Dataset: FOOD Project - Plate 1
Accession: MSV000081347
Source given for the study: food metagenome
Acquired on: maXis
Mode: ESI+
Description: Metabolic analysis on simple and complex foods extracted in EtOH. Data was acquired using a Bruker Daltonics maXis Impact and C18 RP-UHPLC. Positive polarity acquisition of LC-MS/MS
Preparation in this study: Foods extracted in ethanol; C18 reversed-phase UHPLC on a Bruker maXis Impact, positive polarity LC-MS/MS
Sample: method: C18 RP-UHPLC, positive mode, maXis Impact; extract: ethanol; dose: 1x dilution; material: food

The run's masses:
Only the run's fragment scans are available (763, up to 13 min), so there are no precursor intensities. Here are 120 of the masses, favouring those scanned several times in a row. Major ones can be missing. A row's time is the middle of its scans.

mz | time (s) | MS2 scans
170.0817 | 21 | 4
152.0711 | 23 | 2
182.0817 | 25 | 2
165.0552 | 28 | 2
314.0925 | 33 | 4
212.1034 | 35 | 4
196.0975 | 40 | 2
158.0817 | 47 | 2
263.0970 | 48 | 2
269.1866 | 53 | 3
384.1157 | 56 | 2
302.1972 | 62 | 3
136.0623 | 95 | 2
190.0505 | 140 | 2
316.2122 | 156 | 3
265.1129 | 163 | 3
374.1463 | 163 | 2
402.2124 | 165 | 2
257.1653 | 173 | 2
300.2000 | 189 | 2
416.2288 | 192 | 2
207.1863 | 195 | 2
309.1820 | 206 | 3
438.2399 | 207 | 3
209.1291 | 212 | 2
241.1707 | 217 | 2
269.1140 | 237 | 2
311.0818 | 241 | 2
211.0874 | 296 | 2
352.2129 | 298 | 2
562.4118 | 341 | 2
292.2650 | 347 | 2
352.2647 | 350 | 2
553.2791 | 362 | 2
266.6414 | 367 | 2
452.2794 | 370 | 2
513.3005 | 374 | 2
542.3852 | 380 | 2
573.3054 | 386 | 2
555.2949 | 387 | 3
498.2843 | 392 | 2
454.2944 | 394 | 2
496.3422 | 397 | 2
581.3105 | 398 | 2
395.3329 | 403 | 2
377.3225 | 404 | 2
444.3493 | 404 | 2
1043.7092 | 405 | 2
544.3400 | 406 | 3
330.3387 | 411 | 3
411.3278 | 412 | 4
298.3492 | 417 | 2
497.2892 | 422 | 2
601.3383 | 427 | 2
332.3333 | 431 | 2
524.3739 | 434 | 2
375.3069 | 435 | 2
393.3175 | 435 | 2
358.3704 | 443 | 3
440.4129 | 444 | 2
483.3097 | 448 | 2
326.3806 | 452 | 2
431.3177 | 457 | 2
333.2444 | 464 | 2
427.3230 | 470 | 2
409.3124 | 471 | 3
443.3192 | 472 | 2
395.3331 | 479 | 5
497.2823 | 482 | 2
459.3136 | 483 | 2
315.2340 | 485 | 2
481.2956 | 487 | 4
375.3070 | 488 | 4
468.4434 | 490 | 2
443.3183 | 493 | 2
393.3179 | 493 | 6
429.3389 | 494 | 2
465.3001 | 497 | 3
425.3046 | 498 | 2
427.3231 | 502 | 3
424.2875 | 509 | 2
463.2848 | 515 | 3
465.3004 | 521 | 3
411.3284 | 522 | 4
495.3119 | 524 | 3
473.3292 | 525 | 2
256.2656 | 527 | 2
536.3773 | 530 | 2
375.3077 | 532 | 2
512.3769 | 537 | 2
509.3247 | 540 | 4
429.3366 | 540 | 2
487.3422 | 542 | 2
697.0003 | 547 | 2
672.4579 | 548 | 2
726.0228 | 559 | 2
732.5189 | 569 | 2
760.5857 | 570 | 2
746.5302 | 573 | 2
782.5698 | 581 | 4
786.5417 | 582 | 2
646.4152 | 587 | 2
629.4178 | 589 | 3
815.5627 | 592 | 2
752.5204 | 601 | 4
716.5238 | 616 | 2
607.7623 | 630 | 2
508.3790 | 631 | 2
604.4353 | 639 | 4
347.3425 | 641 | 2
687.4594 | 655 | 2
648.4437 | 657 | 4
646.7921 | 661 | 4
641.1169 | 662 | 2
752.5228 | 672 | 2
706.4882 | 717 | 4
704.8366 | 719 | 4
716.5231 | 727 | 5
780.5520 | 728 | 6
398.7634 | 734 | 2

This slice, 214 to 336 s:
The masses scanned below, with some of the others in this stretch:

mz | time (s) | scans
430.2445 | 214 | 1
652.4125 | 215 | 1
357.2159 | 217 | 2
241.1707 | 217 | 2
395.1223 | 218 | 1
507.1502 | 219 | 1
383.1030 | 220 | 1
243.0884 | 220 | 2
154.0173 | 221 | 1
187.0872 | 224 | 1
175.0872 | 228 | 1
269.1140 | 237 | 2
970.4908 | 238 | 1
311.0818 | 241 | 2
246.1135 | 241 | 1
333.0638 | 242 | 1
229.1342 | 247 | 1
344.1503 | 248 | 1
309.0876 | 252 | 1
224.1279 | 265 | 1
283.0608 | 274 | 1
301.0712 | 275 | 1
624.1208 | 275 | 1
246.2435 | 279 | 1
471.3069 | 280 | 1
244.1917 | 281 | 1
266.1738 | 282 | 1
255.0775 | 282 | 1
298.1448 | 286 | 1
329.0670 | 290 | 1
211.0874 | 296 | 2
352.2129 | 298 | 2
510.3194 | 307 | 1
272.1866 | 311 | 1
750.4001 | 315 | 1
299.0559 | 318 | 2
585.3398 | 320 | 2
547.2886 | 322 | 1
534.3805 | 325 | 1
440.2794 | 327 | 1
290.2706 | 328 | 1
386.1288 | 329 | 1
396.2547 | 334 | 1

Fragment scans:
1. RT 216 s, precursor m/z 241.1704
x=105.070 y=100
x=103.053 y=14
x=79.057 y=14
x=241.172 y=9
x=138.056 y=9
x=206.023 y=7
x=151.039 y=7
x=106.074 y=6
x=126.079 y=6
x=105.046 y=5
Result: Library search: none. No confident formula. Small ions: 105.070 C8H9+.

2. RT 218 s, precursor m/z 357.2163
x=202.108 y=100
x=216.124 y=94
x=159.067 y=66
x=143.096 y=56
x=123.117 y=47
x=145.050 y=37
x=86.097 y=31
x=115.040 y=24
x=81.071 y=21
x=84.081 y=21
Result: Probably not a sample metabolite as such: magnesium adduct ion, MgC17H34N2O2Cl+.

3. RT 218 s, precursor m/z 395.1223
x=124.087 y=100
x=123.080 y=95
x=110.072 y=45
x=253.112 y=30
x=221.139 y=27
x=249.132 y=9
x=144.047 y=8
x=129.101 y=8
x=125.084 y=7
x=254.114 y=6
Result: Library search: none. No confident formula. Small ions: 124.087 C6H10N3+, 110.072 C5H8N3+. Commonly read as 110.072 (histidine immonium), though other structures fit.

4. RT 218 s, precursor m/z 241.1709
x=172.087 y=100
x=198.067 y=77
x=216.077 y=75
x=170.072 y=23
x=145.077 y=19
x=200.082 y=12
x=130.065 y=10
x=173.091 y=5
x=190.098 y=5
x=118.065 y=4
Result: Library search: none. No confident formula. Small ions: 145.077 C9H9N2+, 130.065 C9H8N+.

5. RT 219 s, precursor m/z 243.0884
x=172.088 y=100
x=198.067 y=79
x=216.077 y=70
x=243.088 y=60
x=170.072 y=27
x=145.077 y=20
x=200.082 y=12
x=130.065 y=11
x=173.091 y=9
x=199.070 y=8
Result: [M+H]+, C12H10N4O2, Cc1cc2nc3[nH]c(=O)[nH]c(=O)c3nc2cc1C, lumichrome [level 2]. Compound class: Organoheterocyclic compounds > Pteridines and derivatives.
Fragment ions:
130.065 C9H8N+
145.077 C9H9N2+
170.072 C10H8N3+
172.088 C10H10N3+
198.067 C11H8N3O+
200.082 C11H10N3O+
216.077 C11H10N3O2+
243.088 C12H11N4O2+ precursor

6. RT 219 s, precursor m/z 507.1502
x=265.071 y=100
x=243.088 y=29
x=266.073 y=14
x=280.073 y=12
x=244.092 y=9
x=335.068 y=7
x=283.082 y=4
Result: Appears at about the same time as scan 5, and the two masses fit one molecule, C12H10N4O2, as [M+H]+ there and [2M+Na]+ here. So this ion is probably C24H20N8NaO4+.
Fragment ions:
243.088 C12H11N4O2+
265.071 C12H10N4NaO2+
283.082 C12H12N4NaO3+

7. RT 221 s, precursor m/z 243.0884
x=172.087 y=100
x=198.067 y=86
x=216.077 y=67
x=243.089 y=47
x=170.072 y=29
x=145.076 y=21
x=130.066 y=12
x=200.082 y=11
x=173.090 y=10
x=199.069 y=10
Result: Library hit: lumichrome; C12H10N4O2; [M+H]+; Cc1cc2nc3[nH]c(=O)[nH]c(=O)c3nc2cc1C. Class: Organoheterocyclic compounds / Pteridines and derivatives.
Fragment ions:
130.066 C9H8N+
145.076 C9H9N2+
170.072 C10H8N3+
172.087 C10H10N3+
198.067 C11H8N3O+
200.082 C11H10N3O+
216.077 C11H10N3O2+
243.089 C12H11N4O2+ precursor

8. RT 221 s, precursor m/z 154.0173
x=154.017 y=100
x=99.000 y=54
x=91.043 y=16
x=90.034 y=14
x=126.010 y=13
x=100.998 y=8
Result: Likely formula C6H4ClN3 ([M+H]+, ion C6H5ClN3+). Class: Benzotriazoles.
Fragment ions:
90.034 C6H4N+
99.000 C5H4Cl+
154.017 C6H5ClN3+ precursor
Ranked candidates for C6H4ClN3 [M+H]+:
0.13 5-Chlorobenzotriazole, Clc1ccc2n[nH]nc2c1
0.04 1-Chlorobenzotriazole, Cln1nnc2ccccc21
0.83 something else

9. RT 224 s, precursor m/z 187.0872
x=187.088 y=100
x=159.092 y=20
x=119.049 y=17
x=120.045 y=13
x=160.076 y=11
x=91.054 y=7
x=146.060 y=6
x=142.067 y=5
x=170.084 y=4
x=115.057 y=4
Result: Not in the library, but it fragments like Harmol (Cc1[nH]ccc2c1[nH]c1cc(=O)ccc12) offset by -12.0000 = -C. (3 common, 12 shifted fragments) Likely C11H10N2O, observed as [M+H]+. The link is tentative.
Fragment ions:
91.054 C7H7+
119.049 C8H7O+
120.045 C7H6NO+
146.060 C9H8NO+
159.092 C10H11N2+
160.076 C10H10NO+
170.084 C11H10N2+•
187.088 C11H11N2O+ precursor

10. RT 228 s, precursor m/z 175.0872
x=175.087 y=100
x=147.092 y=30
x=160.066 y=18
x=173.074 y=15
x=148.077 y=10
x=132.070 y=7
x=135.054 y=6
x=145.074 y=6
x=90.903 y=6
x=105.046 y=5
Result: Likely formula C10H10N2O ([M+H]+, ion C10H11N2O+).

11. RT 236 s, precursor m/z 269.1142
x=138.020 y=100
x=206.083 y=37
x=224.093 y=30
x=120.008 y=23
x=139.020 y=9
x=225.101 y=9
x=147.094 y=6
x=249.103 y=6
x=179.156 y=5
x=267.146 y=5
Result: Composition C12H17N2O5+; not identified further.
Fragment ions:
138.020 C6H4NO3+
206.083 C11H12NO3+
224.093 C11H14NO4+

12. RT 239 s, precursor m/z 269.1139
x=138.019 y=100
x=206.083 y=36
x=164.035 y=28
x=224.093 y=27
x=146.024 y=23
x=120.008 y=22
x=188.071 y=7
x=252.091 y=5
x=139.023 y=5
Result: Composition C12H17N2O5+; not identified further.
Fragment ions:
138.019 C6H4NO3+
164.035 C8H6NO3+
188.071 C11H10NO2+
206.083 C11H12NO3+
224.093 C11H14NO4+

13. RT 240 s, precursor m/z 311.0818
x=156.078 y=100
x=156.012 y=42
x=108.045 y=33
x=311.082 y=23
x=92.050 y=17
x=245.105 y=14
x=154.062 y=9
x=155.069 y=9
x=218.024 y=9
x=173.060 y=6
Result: [M+H]+ of C12H14N4O4S, probably Sulfadimethoxine, COc1cc(NS(=O)(=O)c2ccc(N)cc2)nc(OC)n1. Class: Benzene and substituted derivatives.
Fragment ions:
92.050 C6H6N+ from *c1ccc(N)cc1
108.045 C6H6NO+
154.062 C6H8N3O2+ from *Nc1cc(OC)nc(OC)n1
156.012 C6H6NO2S+ from *S(=O)(=O)c1ccc(N)cc1
156.078 C6H10N3O2+ from *Nc1cc(OC)nc(OC)n1
218.024 C6H8N3O4S+ from *S(=O)(=O)Nc1cc(OC)nc(OC)n1
245.105 C12H13N4O2+
311.082 C12H15N4O4S+ precursor
Ranked candidates for C12H14N4O4S [M+H]+:
0.79 Sulfadimethoxine, COc1cc(NS(=O)(=O)c2ccc(N)cc2)nc(OC)n1
0.09 sulphamoprine, COc1cc(OC)nc(NS(=O)(=O)c2ccc(N)cc2)n1
0.05 Sulfadoxine, COc1ncnc(NS(=O)(=O)c2ccc(N)cc2)c1OC
0.07 something else

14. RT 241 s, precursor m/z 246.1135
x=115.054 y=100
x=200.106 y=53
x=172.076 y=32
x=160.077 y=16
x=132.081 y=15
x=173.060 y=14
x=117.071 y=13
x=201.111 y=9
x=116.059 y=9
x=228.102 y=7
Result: Composition C14H16NO3+; not identified further.
Fragment ions:
115.054 C9H7+
117.071 C9H9+
132.081 C9H10N+
172.076 C11H10NO+
173.060 C11H9O2+
228.102 C14H14NO2+

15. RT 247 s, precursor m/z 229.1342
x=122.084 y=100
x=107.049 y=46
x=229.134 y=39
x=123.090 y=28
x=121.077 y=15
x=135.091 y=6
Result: Likely formula C14H16N2O ([M+H]+, ion C14H17N2O+).
Fragment ions:
107.049 C7H7O+
121.077 C7H9N2+
122.084 C7H10N2+•
135.091 C8H11N2+
229.134 C14H17N2O+ precursor

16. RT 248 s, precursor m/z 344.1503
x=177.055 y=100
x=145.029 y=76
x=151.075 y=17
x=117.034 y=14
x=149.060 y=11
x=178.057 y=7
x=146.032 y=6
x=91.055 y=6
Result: n-feruloyl-3-methoxytyramine, C19H21NO5, [M+H]+, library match (level 2). SMILES COc1cc(C=CC(O)=NCCc2ccc(O)c(OC)c2)ccc1O. Class: Phenylpropanoids and polyketides / Cinnamic acids and derivatives.
Fragment ions:
117.034 C8H5O+
145.029 C9H5O2+
149.060 C9H9O2+
151.075 C9H11O2+
177.055 C10H9O3+

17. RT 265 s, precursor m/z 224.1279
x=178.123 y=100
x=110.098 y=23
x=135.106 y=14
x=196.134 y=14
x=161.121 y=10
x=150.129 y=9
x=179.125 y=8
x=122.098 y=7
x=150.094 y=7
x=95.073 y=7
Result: Tentative composition C12H18NO3+. The call may need more than this one scan.
Fragment ions:
110.098 C7H12N+
122.098 C8H12N+
178.123 C11H16NO+
196.134 C11H18NO2+

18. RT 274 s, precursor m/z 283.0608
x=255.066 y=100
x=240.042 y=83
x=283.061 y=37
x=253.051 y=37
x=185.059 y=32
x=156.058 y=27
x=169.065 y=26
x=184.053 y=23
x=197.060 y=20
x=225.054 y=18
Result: Composition C16H11O5+; not identified further.
Fragment ions:
156.058 C11H8O+•
169.065 C12H9O+
184.053 C12H8O2+•
197.060 C13H9O2+
225.054 C14H9O3+
240.042 C14H8O4+•
253.051 C15H9O4+
255.066 C15H11O4+
283.061 C16H11O5+ precursor

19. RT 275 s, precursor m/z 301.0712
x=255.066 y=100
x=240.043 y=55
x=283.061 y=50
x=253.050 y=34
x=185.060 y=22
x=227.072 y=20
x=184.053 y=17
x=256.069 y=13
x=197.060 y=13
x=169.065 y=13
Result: Composition C16H13O6+; not identified further.
Fragment ions:
169.065 C12H9O+
184.053 C12H8O2+•
185.060 C12H9O2+
197.060 C13H9O2+
227.072 C14H11O3+
240.043 C14H8O4+•
253.050 C15H9O4+
255.066 C15H11O4+
283.061 C16H11O5+

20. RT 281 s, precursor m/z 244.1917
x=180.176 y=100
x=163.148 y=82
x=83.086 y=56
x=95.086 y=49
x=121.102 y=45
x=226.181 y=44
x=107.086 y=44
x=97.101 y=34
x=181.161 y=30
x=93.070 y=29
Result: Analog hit: Brassylic acid | O=C(O)CCCCCCCCCCCC(=O)O | [M+H]+ | delta -0.9840 | +HN -O. (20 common, 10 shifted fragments) Likely C13H25NO3, observed as [M+H]+. The formula is firmer than the structure.
Fragment ions:
83.086 C6H11+
93.070 C7H9+
95.086 C7H11+
97.101 C7H13+
107.086 C8H11+
121.102 C9H13+
163.148 C12H19+
180.176 C12H22N+
226.181 C13H24NO2+

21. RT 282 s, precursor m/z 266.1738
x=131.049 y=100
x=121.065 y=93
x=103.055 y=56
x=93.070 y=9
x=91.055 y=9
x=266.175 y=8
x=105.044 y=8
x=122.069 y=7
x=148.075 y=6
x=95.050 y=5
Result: Appears at about the same time as scan 20, and the two masses fit one molecule, C13H25NO3, as [M+H]+ there and [M+Na]+ here. From this scan alone: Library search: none. Candidate ion formulas, none certain: C13H25NNaO3+ 0.09. Small ions: 121.065 C8H9O+, 103.055 C8H7+, 93.070 C7H9+.

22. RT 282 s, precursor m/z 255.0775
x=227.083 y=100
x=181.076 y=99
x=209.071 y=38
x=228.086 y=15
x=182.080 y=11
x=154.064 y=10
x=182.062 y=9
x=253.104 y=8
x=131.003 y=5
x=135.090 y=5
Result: Likely formula C14H10N2O3 ([M+H]+, ion C14H11N2O3+).
Fragment ions:
181.076 C12H9N2+
209.071 C13H9N2O+
227.083 C13H11N2O2+
Ranked candidates for C14H10N2O3 [M+H]+:
0.15 9H-Pyrido(3,4-b)indole-3-carboxylic acid, 1-acetyl-, CC(=O)c1nc(C(=O)O)cc2c1[nH]c1ccccc12
0.10 O=C(O)c1cc2c([nH]c3ccccc32)c(C=CO)n1 (in silico)
0.75 something else

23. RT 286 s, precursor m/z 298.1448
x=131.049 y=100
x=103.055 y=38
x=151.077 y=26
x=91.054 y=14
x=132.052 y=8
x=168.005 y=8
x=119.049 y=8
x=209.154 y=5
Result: Composition C18H20NO3+; not identified further.
Fragment ions:
91.054 C7H7+
103.055 C8H7+
119.049 C8H7O+
131.049 C9H7O+

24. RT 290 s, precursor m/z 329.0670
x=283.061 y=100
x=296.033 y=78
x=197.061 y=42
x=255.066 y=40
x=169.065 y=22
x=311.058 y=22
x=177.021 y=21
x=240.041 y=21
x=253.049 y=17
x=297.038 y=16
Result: Likely formula C17H12O7 ([M+H]+, ion C17H13O7+).
Fragment ions:
169.065 C12H9O+
197.061 C13H9O2+
253.049 C15H9O4+
255.066 C15H11O4+
283.061 C16H11O5+
311.058 C17H11O6+

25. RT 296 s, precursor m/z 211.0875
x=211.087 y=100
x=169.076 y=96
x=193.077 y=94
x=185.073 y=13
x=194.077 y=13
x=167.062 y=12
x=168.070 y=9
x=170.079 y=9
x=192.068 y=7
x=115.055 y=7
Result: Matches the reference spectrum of 1-acetyl beta carboline. Formula C13H10N2O, ion [M+H]+, structure CC(=O)c1nccc2c1[nH]c1ccccc12. Belongs to Alkaloids and derivatives > Harmala alkaloids.
Fragment ions:
169.076 C11H9N2+
193.077 C13H9N2+
211.087 C13H11N2O+ precursor

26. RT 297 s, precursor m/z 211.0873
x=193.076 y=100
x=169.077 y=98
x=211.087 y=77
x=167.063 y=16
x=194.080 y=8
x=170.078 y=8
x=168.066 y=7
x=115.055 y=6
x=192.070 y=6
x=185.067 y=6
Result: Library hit: 1-acetyl beta carboline; C13H10N2O; [M+H]+; c1cccc2[nH]c3c(C(C)=O)nccc3c12. Compound class: Harmala alkaloids.
Fragment ions:
169.077 C11H9N2+
193.076 C13H9N2+
211.087 C13H11N2O+ precursor

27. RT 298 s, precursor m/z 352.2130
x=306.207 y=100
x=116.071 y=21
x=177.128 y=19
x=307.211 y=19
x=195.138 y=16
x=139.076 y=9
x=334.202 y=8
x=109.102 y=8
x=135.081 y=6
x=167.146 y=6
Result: Likely formula C19H29NO5 ([M+H]+, ion C19H30NO5+). Class: Carboxylic acids and derivatives.
Fragment ions:
109.102 C8H13+
116.071 C5H10NO2+
135.081 C9H11O+
139.076 C8H11O2+
177.128 C12H17O+
195.138 C12H19O2+
306.207 C18H28NO3+
334.202 C19H28NO4+

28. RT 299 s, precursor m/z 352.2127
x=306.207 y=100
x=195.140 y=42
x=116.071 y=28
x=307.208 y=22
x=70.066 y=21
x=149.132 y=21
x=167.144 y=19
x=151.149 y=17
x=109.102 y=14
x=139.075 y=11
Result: Likely formula C19H29NO5 ([M+H]+, ion C19H30NO5+). This ion alone may not settle the call.
Fragment ions:
70.066 C4H8N+
109.102 C8H13+
116.071 C5H10NO2+
139.075 C8H11O2+
149.132 C11H17+
151.149 C11H19+
167.144 C11H19O+
306.207 C18H28NO3+

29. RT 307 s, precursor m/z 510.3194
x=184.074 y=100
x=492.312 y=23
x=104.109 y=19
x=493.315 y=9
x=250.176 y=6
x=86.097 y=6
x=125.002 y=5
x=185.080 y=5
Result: Tentatively the lipid LPC 16:1;O (C24H48NO8P, [M+H]+).
Fragment ions:
86.097 C5H12N+
184.074 C5H15NO4P+
185.080 C9H13O4+
492.312 C24H47NO7P+

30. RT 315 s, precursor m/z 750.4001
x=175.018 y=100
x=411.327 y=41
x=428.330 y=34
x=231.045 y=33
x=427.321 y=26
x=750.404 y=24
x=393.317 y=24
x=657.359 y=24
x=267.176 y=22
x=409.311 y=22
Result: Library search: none. No confident formula.

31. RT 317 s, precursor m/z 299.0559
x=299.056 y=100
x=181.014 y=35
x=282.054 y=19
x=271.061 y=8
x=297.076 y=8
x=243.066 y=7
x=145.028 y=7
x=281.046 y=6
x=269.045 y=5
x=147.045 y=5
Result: Likely formula C16H10O6 ([M+H]+, ion C16H11O6+).
Fragment ions:
147.045 C9H7O2+
181.014 C8H5O5+
243.066 C14H11O4+
269.045 C15H9O5+
271.061 C15H11O5+
281.046 C16H9O5+
282.054 C16H10O5+•
299.056 C16H11O6+ precursor
Ranked candidates for C16H10O6 [M+H]+:
0.36 Irisone B, O=c1c(-c2ccccc2O)coc2cc3c(c(O)c12)OCO3
0.64 something else

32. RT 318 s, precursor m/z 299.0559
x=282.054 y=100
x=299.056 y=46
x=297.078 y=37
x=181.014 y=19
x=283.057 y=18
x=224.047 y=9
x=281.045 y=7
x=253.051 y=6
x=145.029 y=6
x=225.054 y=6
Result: Likely formula C16H10O6 ([M+H]+, ion C16H11O6+).
Fragment ions:
145.029 C9H5O2+
181.014 C8H5O5+
225.054 C14H9O3+
253.051 C15H9O4+
281.045 C16H9O5+
282.054 C16H10O5+•
299.056 C16H11O6+ precursor
Ranked candidates for C16H10O6 [M+H]+:
0.36 Irisone B, O=c1c(-c2ccccc2O)coc2cc3c(c(O)c12)OCO3
0.64 something else

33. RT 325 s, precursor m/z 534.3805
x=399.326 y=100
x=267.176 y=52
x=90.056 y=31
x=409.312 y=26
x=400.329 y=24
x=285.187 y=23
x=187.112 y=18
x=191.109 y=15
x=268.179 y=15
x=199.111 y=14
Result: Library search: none. No confident formula.

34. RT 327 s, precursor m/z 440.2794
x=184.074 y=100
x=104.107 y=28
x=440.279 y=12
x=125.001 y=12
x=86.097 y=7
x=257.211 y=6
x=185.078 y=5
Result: Fragments are those of a lysophosphatidylcholine. Mass fits LPC 12:0, C20H42NO7P, as [M+H]+. The spectrum gives chain length, not branching or attachment site.
Fragment ions:
86.097 C5H12N+
104.107 C5H14NO+
184.074 C5H15NO4P+
257.211 C15H29O3+
440.279 C20H43NO7P+ precursor

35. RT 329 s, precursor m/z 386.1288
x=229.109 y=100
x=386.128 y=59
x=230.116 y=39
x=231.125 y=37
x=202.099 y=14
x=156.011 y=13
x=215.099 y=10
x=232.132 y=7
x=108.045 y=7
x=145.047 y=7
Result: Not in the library, but it fragments like Sulfapyrazole (Cc1cc(NS(=O)(=O)c2ccc(N)cc2)n(-c2ccccc2)n1) offset by +57.0215 = +C2H3NO. 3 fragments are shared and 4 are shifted. Ion C18H20N5O3S+, neutral C18H19N5O3S. Treat the relationship as a lead only.
Fragment ions:
108.045 C6H6NO+
156.011 C4H4N4OS+•
229.109 C12H13N4O+
230.116 C12H14N4O+•
231.125 C12H15N4O+
386.128 C18H20N5O3S+ precursor

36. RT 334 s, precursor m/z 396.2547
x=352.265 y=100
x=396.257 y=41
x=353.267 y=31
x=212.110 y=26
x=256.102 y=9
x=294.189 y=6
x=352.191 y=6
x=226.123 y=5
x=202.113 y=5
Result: Tentative composition C25H34NO3+.
Fragment ions:
226.123 C15H16NO+
352.191 C22H26NO3+
352.265 C24H34NO+
396.257 C25H34NO3+ precursor

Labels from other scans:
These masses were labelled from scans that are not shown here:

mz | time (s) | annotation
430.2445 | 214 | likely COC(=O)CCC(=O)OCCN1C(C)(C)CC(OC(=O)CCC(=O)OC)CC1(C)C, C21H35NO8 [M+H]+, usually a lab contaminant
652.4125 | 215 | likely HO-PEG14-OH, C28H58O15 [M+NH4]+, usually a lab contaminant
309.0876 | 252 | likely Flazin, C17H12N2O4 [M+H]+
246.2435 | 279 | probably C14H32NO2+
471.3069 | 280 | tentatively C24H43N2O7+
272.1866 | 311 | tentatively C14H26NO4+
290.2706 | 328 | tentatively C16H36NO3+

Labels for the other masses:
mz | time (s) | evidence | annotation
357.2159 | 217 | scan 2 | probably a magnesium adduct ion
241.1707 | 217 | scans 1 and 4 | not assigned
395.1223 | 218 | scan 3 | not assigned
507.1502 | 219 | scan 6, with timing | probably [2M+Na]+ of the molecule that gives 243.0884 (putatively lumichrome)
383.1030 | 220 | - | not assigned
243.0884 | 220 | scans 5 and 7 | putatively lumichrome, C12H10N4O2 [M+H]+
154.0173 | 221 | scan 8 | probably C6H4ClN3 [M+H]+
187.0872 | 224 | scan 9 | probably C11H10N2O [M+H]+
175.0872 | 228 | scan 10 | probably C10H10N2O [M+H]+
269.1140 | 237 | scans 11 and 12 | C12H17N2O5+
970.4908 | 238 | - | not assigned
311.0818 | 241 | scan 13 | likely Sulfadimethoxine, C12H14N4O4S [M+H]+, often an added standard
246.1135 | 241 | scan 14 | C14H16NO3+
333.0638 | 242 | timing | probably [M+Na]+ of the molecule that gives 311.0818 (likely Sulfadimethoxine), often an added standard
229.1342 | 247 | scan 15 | probably C14H16N2O [M+H]+
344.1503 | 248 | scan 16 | putatively n-feruloyl-3-methoxytyramine, C19H21NO5 [M+H]+
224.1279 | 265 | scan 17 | tentatively C12H18NO3+
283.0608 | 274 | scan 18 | C16H11O5+
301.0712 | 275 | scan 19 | C16H13O6+
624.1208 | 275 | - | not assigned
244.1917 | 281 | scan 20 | probably C13H25NO3 [M+H]+
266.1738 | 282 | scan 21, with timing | probably [M+Na]+ of the molecule that gives 244.1917 (C13H25NO3)
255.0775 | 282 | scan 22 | probably C14H10N2O3 [M+H]+
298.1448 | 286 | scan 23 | C18H20NO3+
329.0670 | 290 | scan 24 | probably C17H12O7 [M+H]+
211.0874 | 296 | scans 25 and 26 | putatively 1-acetyl beta carboline, C13H10N2O [M+H]+
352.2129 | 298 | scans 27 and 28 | probably C19H29NO5 [M+H]+
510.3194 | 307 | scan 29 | tentatively LPC 16:1;O, C24H48NO8P [M+H]+
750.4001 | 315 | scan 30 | not assigned
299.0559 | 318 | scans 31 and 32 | probably C16H10O6 [M+H]+
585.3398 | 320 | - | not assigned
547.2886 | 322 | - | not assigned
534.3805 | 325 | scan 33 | not assigned
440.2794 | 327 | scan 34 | LPC 12:0, C20H42NO7P [M+H]+
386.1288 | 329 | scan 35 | C18H20N5O3S+
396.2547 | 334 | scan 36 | tentatively C25H34NO3+

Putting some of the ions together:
- At 220 s, 2 masses probably come from one molecule, putatively lumichrome (C12H10N4O2): 243.0884 [M+H]+ and 507.1502 [2M+Na]+.
- At 241 s, 2 masses probably come from one molecule, likely Sulfadimethoxine (C12H14N4O4S), often an added standard: 311.0818 [M+H]+ and 333.0638 [M+Na]+.
- At 281 s, 2 masses probably come from one molecule, C13H25NO3: 244.1917 [M+H]+ and 266.1738 [M+Na]+.